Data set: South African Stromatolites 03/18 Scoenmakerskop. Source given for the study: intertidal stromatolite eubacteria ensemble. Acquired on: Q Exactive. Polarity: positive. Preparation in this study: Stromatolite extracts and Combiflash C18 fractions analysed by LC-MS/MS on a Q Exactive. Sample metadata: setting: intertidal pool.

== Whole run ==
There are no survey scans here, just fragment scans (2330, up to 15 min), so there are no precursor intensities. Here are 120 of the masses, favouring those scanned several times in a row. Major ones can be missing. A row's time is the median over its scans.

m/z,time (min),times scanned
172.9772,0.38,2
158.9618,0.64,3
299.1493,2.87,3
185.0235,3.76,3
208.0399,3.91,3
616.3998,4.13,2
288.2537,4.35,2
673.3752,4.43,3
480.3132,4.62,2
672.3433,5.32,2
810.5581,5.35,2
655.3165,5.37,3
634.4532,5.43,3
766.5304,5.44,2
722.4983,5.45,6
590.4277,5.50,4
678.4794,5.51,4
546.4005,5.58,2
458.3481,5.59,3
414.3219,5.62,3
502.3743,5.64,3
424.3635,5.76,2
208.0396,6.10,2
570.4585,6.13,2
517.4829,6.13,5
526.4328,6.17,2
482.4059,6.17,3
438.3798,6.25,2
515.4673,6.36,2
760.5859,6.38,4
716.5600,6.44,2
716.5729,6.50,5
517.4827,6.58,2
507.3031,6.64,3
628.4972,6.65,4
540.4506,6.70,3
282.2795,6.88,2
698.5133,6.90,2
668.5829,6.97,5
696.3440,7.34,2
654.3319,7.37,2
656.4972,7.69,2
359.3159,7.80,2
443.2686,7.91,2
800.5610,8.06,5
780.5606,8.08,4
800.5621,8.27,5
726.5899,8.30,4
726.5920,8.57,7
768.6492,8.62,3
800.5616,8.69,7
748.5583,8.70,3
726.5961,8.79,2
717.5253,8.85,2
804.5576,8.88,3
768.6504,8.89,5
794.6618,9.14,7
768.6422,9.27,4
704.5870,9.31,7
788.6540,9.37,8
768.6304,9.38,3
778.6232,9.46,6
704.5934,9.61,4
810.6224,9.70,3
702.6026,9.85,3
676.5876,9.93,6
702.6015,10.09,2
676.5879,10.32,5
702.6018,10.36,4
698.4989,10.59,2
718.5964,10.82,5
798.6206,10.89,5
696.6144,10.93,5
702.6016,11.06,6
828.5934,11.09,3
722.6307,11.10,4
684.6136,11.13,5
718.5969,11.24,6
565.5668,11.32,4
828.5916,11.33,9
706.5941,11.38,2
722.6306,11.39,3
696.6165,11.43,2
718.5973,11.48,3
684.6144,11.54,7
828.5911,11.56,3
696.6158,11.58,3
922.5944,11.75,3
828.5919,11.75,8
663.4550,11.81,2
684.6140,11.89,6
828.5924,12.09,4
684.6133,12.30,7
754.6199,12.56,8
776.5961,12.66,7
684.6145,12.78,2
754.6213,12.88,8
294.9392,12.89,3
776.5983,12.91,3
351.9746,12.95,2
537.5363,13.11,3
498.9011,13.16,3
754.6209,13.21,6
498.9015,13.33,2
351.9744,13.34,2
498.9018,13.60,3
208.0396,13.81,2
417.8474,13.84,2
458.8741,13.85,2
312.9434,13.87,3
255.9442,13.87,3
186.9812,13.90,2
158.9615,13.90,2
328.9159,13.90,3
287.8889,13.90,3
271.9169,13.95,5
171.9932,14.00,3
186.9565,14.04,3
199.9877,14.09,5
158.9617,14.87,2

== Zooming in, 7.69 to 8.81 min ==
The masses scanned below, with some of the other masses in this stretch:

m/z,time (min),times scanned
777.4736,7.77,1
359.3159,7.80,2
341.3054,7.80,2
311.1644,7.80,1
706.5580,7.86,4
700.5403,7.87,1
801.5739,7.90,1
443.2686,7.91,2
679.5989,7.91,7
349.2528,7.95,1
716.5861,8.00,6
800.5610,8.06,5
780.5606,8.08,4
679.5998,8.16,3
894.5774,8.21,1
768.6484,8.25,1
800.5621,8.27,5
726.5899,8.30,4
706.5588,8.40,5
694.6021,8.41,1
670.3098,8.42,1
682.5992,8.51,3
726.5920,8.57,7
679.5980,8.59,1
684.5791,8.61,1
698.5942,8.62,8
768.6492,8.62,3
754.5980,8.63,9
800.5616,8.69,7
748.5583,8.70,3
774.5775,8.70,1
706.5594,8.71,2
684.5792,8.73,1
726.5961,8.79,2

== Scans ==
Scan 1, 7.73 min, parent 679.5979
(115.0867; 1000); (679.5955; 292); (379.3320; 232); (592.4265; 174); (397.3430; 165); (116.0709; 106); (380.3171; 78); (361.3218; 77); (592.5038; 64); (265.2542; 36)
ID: Ion C41H79N2O5+, likely [M+H]+ of C41H78N2O5; structure open. Confidence 0.96. Likely class: Carboxylic acids and derivatives.
Structure candidates for C41H78N2O5 [M+H]+, most likely first: CCCCCCCCC=CCCCCCCCC(=O)OC(CCCCCCCCCCCCCCC)CC(=O)NC(CCCN)C(=O)O (in silico): 0.10 | CCCCCCCCC=CCCCCCCCC(=O)OC(CCCCCCCCC)CCCCCCCC(=O)NC(CCCN)C(=O)O: 0.10 | other: 0.80
Peak assignments: 679.5955: C41H79N2O5+ precursor | 397.3430: C23H45N2O3+ | 380.3171: C23H42NO3+ | 379.3320: C23H43N2O2+ | 361.3218: C23H41N2O+ | 116.0709: C5H10NO2+ | 115.0867: C5H11N2O+

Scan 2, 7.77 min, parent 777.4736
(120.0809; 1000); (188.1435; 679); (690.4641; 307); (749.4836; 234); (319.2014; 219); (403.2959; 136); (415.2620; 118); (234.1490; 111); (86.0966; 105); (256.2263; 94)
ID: By mass alone: 120.0809 C8H10N+, 86.0966 C5H12N+. Commonly read as 120.0809 (phenylalanine immonium), though other structures fit.

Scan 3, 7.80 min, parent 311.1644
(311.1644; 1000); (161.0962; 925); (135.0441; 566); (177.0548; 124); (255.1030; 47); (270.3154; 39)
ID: The ion is C20H23O3+. Confidence 1.00. Likely class: Linear 1,3-diarylpropanoids.
Peak assignments: 311.1644: C20H23O3+ precursor | 255.1030: C16H15O3+ loss of C4H8 | 177.0548: C10H9O3+ | 161.0962: C11H13O+ | 135.0441: C8H7O2+

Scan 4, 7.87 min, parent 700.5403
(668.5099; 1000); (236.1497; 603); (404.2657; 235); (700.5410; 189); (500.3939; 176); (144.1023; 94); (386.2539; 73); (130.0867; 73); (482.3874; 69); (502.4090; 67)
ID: By mass alone: 144.1023 C7H14NO2+, 130.0867 C6H12NO2+.

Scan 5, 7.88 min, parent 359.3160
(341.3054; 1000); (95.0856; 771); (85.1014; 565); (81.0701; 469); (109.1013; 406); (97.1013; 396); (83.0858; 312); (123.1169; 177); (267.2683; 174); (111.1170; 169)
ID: [M+H]+ of C21H42O4. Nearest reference: MG 18:0; the fit is partial. Class: monoacylglycerol.
Peak assignments: 341.3054: C21H41O3+ loss of H2O | 267.2683: C18H35O+ loss of C3H8O3 | 123.1169: C9H15+ | 111.1170: C8H15+ | 109.1013: C8H13+ | 97.1013: C7H13+ | 95.0856: C7H11+ | 85.1014: C6H13+ | 83.0858: C6H11+ | 81.0701: C6H9+

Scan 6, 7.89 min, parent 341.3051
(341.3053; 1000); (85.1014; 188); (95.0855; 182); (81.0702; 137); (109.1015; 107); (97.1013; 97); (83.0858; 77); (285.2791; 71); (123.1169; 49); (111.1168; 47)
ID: Comes out with scan 5, and the two masses fit one molecule, C21H42O4, as [M+H]+ there and [M+H-H2O]+ here. The ion is then C21H41O3+.
Peak assignments: 341.3053: C21H41O3+ precursor | 285.2791: C18H37O2+ loss of C3H4O | 123.1169: C9H15+ | 111.1168: C8H15+ | 109.1015: C8H13+ | 97.1013: C7H13+ | 95.0855: C7H11+ | 85.1014: C6H13+ | 83.0858: C6H11+ | 81.0702: C6H9+

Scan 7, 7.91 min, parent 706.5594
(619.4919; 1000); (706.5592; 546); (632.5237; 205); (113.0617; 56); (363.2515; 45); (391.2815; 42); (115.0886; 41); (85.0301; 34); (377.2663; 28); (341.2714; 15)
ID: Tentative composition C40H77NNaO7+.
Peak assignments: 706.5592: C40H77NNaO7+ precursor | 391.2815: C22H40NaO4+ | 363.2515: C20H36NaO4+

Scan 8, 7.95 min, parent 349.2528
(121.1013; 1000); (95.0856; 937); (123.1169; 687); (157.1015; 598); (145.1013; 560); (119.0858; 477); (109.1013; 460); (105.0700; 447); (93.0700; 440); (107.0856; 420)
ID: The ion is C25H33O+. Confidence 0.91.
Structure candidates, most likely first: CC(C=O)=CC=CC=C(C)C=CC=C(C)C=CC1C(C)=CC(O)CC1(C)C as [M+H-H2O]+: 0.09 | CC(C=O)=CC=CC=C(C)C=CC=C(C)C=CC1C(C)=CC=CC1(C)C as [M+H]+ (in silico): 0.04 | CC(C)=CC=CC(C)=CC=CC(C)=CC=CC=C(C)C=CC=C(C)C=O as [M+H]+ (in silico): 0.03 | other: 0.84
Peak assignments: 157.1015: C12H13+ | 145.1013: C11H13+ | 123.1169: C9H15+ | 121.1013: C9H13+ | 119.0858: C9H11+ | 109.1013: C8H13+ | 107.0856: C8H11+ | 105.0700: C8H9+ | 95.0856: C7H11+ | 93.0700: C7H9+

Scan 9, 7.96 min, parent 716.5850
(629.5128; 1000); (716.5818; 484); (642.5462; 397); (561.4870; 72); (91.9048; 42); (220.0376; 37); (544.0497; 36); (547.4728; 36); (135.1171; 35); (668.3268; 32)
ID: Tentative formulas, best first: C44H78NO6+, score 0.33.

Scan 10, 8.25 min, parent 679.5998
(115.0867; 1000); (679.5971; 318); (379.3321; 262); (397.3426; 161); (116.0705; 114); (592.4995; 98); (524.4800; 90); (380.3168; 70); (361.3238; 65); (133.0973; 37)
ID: Ion C41H79N2O5+, likely [M+H]+ of C41H78N2O5; structure open. Confidence 0.95. Likely class: Carboxylic acids and derivatives.
Structure candidates for C41H78N2O5 [M+H]+, most likely first: CCCCCCCCC=CCCCCCCCC(=O)OC(CCCCCCCCCCCCCCC)CC(=O)NC(CCCN)C(=O)O (in silico): 0.10 | CCCCCCCCC=CCCCCCCCC(=O)OC(CCCCCCCCC)CCCCCCCC(=O)NC(CCCN)C(=O)O: 0.10 | other: 0.80
Peak assignments: 679.5971: C41H79N2O5+ precursor | 397.3426: C23H45N2O3+ | 380.3168: C23H42NO3+ | 379.3321: C23H43N2O2+ | 116.0705: C5H10NO2+ | 115.0867: C5H11N2O+

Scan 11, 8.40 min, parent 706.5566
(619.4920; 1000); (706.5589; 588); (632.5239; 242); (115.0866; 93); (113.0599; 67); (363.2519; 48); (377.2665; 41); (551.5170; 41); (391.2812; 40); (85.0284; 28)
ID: Tentative composition C40H77NNaO7+.
Peak assignments: 706.5589: C40H77NNaO7+ precursor | 551.5170: C37H68NaO+ | 391.2812: C22H40NaO4+ | 377.2665: C21H38NaO4+ | 363.2519: C20H36NaO4+ | 113.0599: C6H9O2+

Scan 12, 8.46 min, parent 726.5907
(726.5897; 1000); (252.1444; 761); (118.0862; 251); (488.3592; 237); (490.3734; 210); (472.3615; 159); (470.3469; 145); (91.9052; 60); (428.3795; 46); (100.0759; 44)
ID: By mass alone: 118.0862 C5H12NO2+, 100.0759 C5H10NO+. Tentative formulas, best first: C42H80NO8+, score 0.38.

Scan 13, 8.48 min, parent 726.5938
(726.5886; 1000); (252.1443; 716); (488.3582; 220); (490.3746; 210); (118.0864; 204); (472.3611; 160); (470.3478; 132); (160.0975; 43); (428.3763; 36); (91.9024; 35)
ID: By mass alone: 160.0975 C7H14NO3+, 118.0864 C5H12NO2+.

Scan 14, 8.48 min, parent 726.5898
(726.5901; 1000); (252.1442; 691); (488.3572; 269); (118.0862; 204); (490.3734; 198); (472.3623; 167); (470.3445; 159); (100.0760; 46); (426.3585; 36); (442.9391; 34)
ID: Tentative formulas, best first: C42H80NO8+, score 0.79. The first would be C42H79NO8 as [M+H]+. Under C42H80NO8+: fragments: 490.3734 C26H52NO7+, 488.3572 C26H50NO7+, 472.3623 C26H50NO6+, 426.3585 C25H48NO4+, 252.1442 C10H22NO6+, 118.0862 C5H12NO2+, 100.0760 C5H10NO+.

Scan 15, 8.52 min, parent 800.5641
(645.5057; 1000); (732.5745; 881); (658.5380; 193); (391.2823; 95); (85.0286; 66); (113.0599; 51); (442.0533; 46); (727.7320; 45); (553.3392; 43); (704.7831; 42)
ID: By mass alone: 113.0599 C6H9O2+, 85.0286 C4H5O2+.

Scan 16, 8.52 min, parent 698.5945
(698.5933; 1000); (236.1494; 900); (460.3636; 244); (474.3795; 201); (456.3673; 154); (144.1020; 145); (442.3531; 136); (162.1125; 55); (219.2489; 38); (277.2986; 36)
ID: DGTS 31:0, C41H79NO7, [M+H]+; DGTS or DGTA betaine lipid by its class-specific fragments.
Peak assignments: 698.5933: C41H80NO7+ precursor | 474.3795: C26H52NO6+ | 460.3636: C25H50NO6+ | 456.3673: C26H50NO5+ | 442.3531: C25H48NO5+ | 236.1494: C10H22NO5+ | 162.1125: C7H16NO3+ | 144.1020: C7H14NO2+

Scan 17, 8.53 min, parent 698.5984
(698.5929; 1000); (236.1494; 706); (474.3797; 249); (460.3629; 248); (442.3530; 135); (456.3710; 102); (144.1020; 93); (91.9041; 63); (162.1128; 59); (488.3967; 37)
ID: By mass alone: 162.1128 C7H16NO3+, 144.1020 C7H14NO2+.

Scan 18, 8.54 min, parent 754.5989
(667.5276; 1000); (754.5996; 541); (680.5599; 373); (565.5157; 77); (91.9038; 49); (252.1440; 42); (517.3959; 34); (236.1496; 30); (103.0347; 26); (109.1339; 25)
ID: Tentative formulas, best first: C40H85NO9P+, score 0.16.

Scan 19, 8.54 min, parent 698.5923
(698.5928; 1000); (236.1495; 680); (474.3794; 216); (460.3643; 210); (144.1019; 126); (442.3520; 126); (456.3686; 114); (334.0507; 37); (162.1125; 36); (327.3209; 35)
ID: DGTS or DGTA betaine lipid; DGTS 31:0; C41H79NO7; [M+H]+.
Peak assignments: 698.5928: C41H80NO7+ precursor | 474.3794: C26H52NO6+ | 460.3643: C25H50NO6+ | 456.3686: C26H50NO5+ | 442.3520: C25H48NO5+ | 236.1495: C10H22NO5+ | 162.1125: C7H16NO3+ | 144.1019: C7H14NO2+

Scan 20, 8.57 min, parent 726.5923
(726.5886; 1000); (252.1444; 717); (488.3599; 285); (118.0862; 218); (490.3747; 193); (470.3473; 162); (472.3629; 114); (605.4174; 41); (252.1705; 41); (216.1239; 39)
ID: By mass alone: 118.0862 C5H12NO2+.

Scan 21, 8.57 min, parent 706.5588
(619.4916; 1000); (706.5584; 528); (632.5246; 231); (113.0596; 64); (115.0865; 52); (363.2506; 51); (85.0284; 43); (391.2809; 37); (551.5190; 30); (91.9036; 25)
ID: Tentative composition C40H77NNaO7+.
Peak assignments: 706.5584: C40H77NNaO7+ precursor | 363.2506: C20H36NaO4+ | 113.0596: C6H9O2+ | 85.0284: C4H5O2+

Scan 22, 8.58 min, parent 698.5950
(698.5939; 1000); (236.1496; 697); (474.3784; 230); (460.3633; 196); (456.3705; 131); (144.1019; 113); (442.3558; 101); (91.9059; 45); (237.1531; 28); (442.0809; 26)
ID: Level 3: DGTS 31:0 | C41H79NO7 | [M+H]+. Only the total of carbons and double bonds is known.
Peak assignments: 698.5939: C41H80NO7+ precursor | 474.3784: C26H52NO6+ | 460.3633: C25H50NO6+ | 456.3705: C26H50NO5+ | 236.1496: C10H22NO5+ | 144.1019: C7H14NO2+

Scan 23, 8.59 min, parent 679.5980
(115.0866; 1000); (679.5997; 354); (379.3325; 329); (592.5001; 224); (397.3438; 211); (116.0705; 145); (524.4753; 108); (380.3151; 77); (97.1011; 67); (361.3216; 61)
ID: Ion C41H79N2O5+, likely [M+H]+ of C41H78N2O5; structure open. Confidence 0.94. Likely class: Carboxylic acids and derivatives.
Structure candidates for C41H78N2O5 [M+H]+, most likely first: CCCCCCCCC=CCCCCCCCC(=O)OC(CCCCCCCCCCCCCCC)CC(=O)NC(CCCN)C(=O)O (in silico): 0.10 | CCCCCCCCC=CCCCCCCCC(=O)OC(CCCCCCCCC)CCCCCCCC(=O)NC(CCCN)C(=O)O: 0.10 | other: 0.80
Peak assignments: 679.5997: C41H79N2O5+ precursor | 397.3438: C23H45N2O3+ | 380.3151: C23H42NO3+ | 379.3325: C23H43N2O2+ | 361.3216: C23H41N2O+ | 116.0705: C5H10NO2+ | 115.0866: C5H11N2O+ | 97.1011: C7H13+

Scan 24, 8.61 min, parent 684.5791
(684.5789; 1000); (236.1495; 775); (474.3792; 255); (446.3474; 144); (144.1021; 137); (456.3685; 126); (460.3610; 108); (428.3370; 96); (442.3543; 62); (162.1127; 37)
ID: Fragments are those of a DGTS or DGTA betaine lipid. Mass fits DGTS 30:0, C40H77NO7, as [M+H]+.
Peak assignments: 684.5789: C40H78NO7+ precursor | 474.3792: C26H52NO6+ | 456.3685: C26H50NO5+ | 446.3474: C24H48NO6+ | 442.3543: C25H48NO5+ | 428.3370: C24H46NO5+ | 236.1495: C10H22NO5+ | 162.1127: C7H16NO3+ | 144.1021: C7H14NO2+

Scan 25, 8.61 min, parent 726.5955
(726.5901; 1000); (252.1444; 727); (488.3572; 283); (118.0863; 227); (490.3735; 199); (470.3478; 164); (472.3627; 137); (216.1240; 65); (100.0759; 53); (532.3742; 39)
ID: By mass alone: 118.0863 C5H12NO2+, 100.0759 C5H10NO+.

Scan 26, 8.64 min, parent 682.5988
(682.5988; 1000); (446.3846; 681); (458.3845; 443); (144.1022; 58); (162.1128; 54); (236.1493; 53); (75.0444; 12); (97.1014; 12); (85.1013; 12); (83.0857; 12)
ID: Formula only (level 4): ion C41H80NO6+; adduct uncertain.
Peak assignments: 682.5988: C41H80NO6+ precursor | 458.3845: C26H52NO5+ | 446.3846: C25H52NO5+ | 236.1493: C10H22NO5+ | 162.1128: C7H16NO3+

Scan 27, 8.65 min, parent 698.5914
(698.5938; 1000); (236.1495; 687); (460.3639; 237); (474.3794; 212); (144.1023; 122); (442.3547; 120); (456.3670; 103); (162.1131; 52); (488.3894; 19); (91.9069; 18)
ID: DGTS or DGTA betaine lipid; DGTS 31:0; C41H79NO7; [M+H]+.
Peak assignments: 698.5938: C41H80NO7+ precursor | 474.3794: C26H52NO6+ | 460.3639: C25H50NO6+ | 442.3547: C25H48NO5+ | 236.1495: C10H22NO5+ | 162.1131: C7H16NO3+ | 144.1023: C7H14NO2+

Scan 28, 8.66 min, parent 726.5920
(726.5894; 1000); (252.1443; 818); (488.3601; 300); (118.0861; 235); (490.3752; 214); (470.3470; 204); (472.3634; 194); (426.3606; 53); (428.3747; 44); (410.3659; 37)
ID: By mass alone: 118.0861 C5H12NO2+. Tentative formulas, best first: C42H80NO8+, score 0.18.

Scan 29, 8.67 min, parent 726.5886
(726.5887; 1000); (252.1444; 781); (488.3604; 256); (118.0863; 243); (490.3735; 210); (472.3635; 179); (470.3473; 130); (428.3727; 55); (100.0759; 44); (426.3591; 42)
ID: Tentative formulas, best first: C42H80NO8+, score 0.85. The first would be C42H79NO8 as [M+H]+. Under C42H80NO8+: fragment formulas: 490.3735 C26H52NO7+, 488.3604 C26H50NO7+, 472.3635 C26H50NO6+, 470.3473 C26H48NO6+, 428.3727 C25H50NO4+, 426.3591 C25H48NO4+, 252.1444 C10H22NO6+, 118.0863 C5H12NO2+, 100.0759 C5H10NO+.

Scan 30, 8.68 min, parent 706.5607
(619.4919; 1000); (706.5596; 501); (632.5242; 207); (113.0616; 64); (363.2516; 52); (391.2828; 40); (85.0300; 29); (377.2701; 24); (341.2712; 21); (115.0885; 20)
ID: Tentative composition C40H77NNaO7+.
Peak assignments: 706.5596: C40H77NNaO7+ precursor | 391.2828: C22H40NaO4+ | 363.2516: C20H36NaO4+

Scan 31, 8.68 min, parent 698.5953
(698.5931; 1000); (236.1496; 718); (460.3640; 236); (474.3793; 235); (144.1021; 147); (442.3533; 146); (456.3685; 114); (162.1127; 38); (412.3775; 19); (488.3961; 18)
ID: DGTS or DGTA betaine lipid; DGTS 31:0; C41H79NO7; [M+H]+.
Peak assignments: 698.5931: C41H80NO7+ precursor | 474.3793: C26H52NO6+ | 460.3640: C25H50NO6+ | 456.3685: C26H50NO5+ | 442.3533: C25H48NO5+ | 236.1496: C10H22NO5+ | 162.1127: C7H16NO3+ | 144.1021: C7H14NO2+

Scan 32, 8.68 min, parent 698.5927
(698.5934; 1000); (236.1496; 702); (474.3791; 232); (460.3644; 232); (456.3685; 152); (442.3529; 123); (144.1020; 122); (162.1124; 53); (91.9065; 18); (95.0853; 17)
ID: Level 3: DGTS 31:0 | C41H79NO7 | [M+H]+.
Peak assignments: 698.5934: C41H80NO7+ precursor | 474.3791: C26H52NO6+ | 460.3644: C25H50NO6+ | 456.3685: C26H50NO5+ | 442.3529: C25H48NO5+ | 236.1496: C10H22NO5+ | 162.1124: C7H16NO3+ | 144.1020: C7H14NO2+

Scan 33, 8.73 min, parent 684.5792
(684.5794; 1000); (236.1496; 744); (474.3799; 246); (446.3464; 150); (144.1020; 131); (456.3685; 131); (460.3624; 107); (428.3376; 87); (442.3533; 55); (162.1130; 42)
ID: [M+H]+ of DGTS 30:0, C40H77NO7 (rule-based lipid annotation).
Peak assignments: 684.5794: C40H78NO7+ precursor | 474.3799: C26H52NO6+ | 460.3624: C25H50NO6+ | 456.3685: C26H50NO5+ | 446.3464: C24H48NO6+ | 442.3533: C25H48NO5+ | 428.3376: C24H46NO5+ | 236.1496: C10H22NO5+ | 162.1130: C7H16NO3+ | 144.1020: C7H14NO2+

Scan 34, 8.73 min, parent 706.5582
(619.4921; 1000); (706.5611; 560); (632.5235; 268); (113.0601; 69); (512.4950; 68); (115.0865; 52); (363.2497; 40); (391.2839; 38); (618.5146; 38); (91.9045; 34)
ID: Tentative composition C40H77NNaO7+.
Peak assignments: 706.5611: C40H77NNaO7+ precursor | 363.2497: C20H36NaO4+ | 113.0601: C6H9O2+

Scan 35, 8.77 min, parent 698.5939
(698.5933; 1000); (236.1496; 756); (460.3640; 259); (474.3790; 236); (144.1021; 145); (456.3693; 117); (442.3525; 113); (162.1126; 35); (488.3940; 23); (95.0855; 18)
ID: DGTS 31:0, C41H79NO7, [M+H]+; DGTS or DGTA betaine lipid by its class-specific fragments.
Peak assignments: 698.5933: C41H80NO7+ precursor | 474.3790: C26H52NO6+ | 460.3640: C25H50NO6+ | 456.3693: C26H50NO5+ | 442.3525: C25H48NO5+ | 236.1496: C10H22NO5+ | 162.1126: C7H16NO3+ | 144.1021: C7H14NO2+

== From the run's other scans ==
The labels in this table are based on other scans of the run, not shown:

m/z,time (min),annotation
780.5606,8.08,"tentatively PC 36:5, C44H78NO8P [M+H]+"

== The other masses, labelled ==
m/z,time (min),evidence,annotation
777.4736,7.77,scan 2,unknown
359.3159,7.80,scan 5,"tentatively MG 18:0 or an isomer, C21H42O4 [M+H]+"
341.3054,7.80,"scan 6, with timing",probably [M+H-H2O]+ of the molecule that gives 359.3159 (tentatively MG 18:0 or an isomer)
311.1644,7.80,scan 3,C20H23O3+
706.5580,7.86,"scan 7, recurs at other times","tentatively C40H77NNaO7+ (perhaps background, or a peak's tail)"
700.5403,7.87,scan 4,unknown
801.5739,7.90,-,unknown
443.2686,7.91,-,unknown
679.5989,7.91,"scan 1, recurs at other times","probably C41H78N2O5 [M+H]+ (perhaps background, or a peak's tail)"
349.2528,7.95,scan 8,C25H33O+
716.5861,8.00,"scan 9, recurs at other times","unknown (perhaps background, or a peak's tail)"
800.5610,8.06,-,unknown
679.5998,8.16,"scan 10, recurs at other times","probably C41H78N2O5 [M+H]+ (perhaps background, or a peak's tail)"
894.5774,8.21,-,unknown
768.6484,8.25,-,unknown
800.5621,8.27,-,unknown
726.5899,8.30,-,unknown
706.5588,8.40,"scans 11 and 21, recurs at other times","tentatively C40H77NNaO7+ (perhaps background, or a peak's tail)"
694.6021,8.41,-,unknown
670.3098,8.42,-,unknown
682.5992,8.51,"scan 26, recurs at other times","C41H80NO6+ (perhaps background, or a peak's tail)"
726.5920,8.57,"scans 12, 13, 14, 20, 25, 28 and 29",unknown
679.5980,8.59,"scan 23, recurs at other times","probably C41H78N2O5 [M+H]+ (perhaps background, or a peak's tail)"
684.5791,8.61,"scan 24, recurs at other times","DGTS 30:0, C40H77NO7 [M+H]+ (perhaps background, or a peak's tail)"
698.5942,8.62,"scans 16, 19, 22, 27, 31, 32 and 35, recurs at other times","DGTS 31:0, C41H79NO7 [M+H]+ (perhaps background, or a peak's tail)"
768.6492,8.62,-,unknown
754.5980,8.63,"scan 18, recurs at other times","unknown (perhaps background, or a peak's tail)"
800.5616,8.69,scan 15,unknown
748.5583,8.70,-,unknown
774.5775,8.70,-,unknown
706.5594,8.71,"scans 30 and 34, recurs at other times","tentatively C40H77NNaO7+ (perhaps background, or a peak's tail)"
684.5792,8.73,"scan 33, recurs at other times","DGTS 30:0, C40H77NO7 [M+H]+ (perhaps background, or a peak's tail)"
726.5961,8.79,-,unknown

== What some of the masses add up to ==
- At 7.80 min, 2 masses probably come from one molecule, tentatively MG 18:0 or an isomer (C21H42O4): 359.3159 [M+H]+ and 341.3054 [M+H-H2O]+.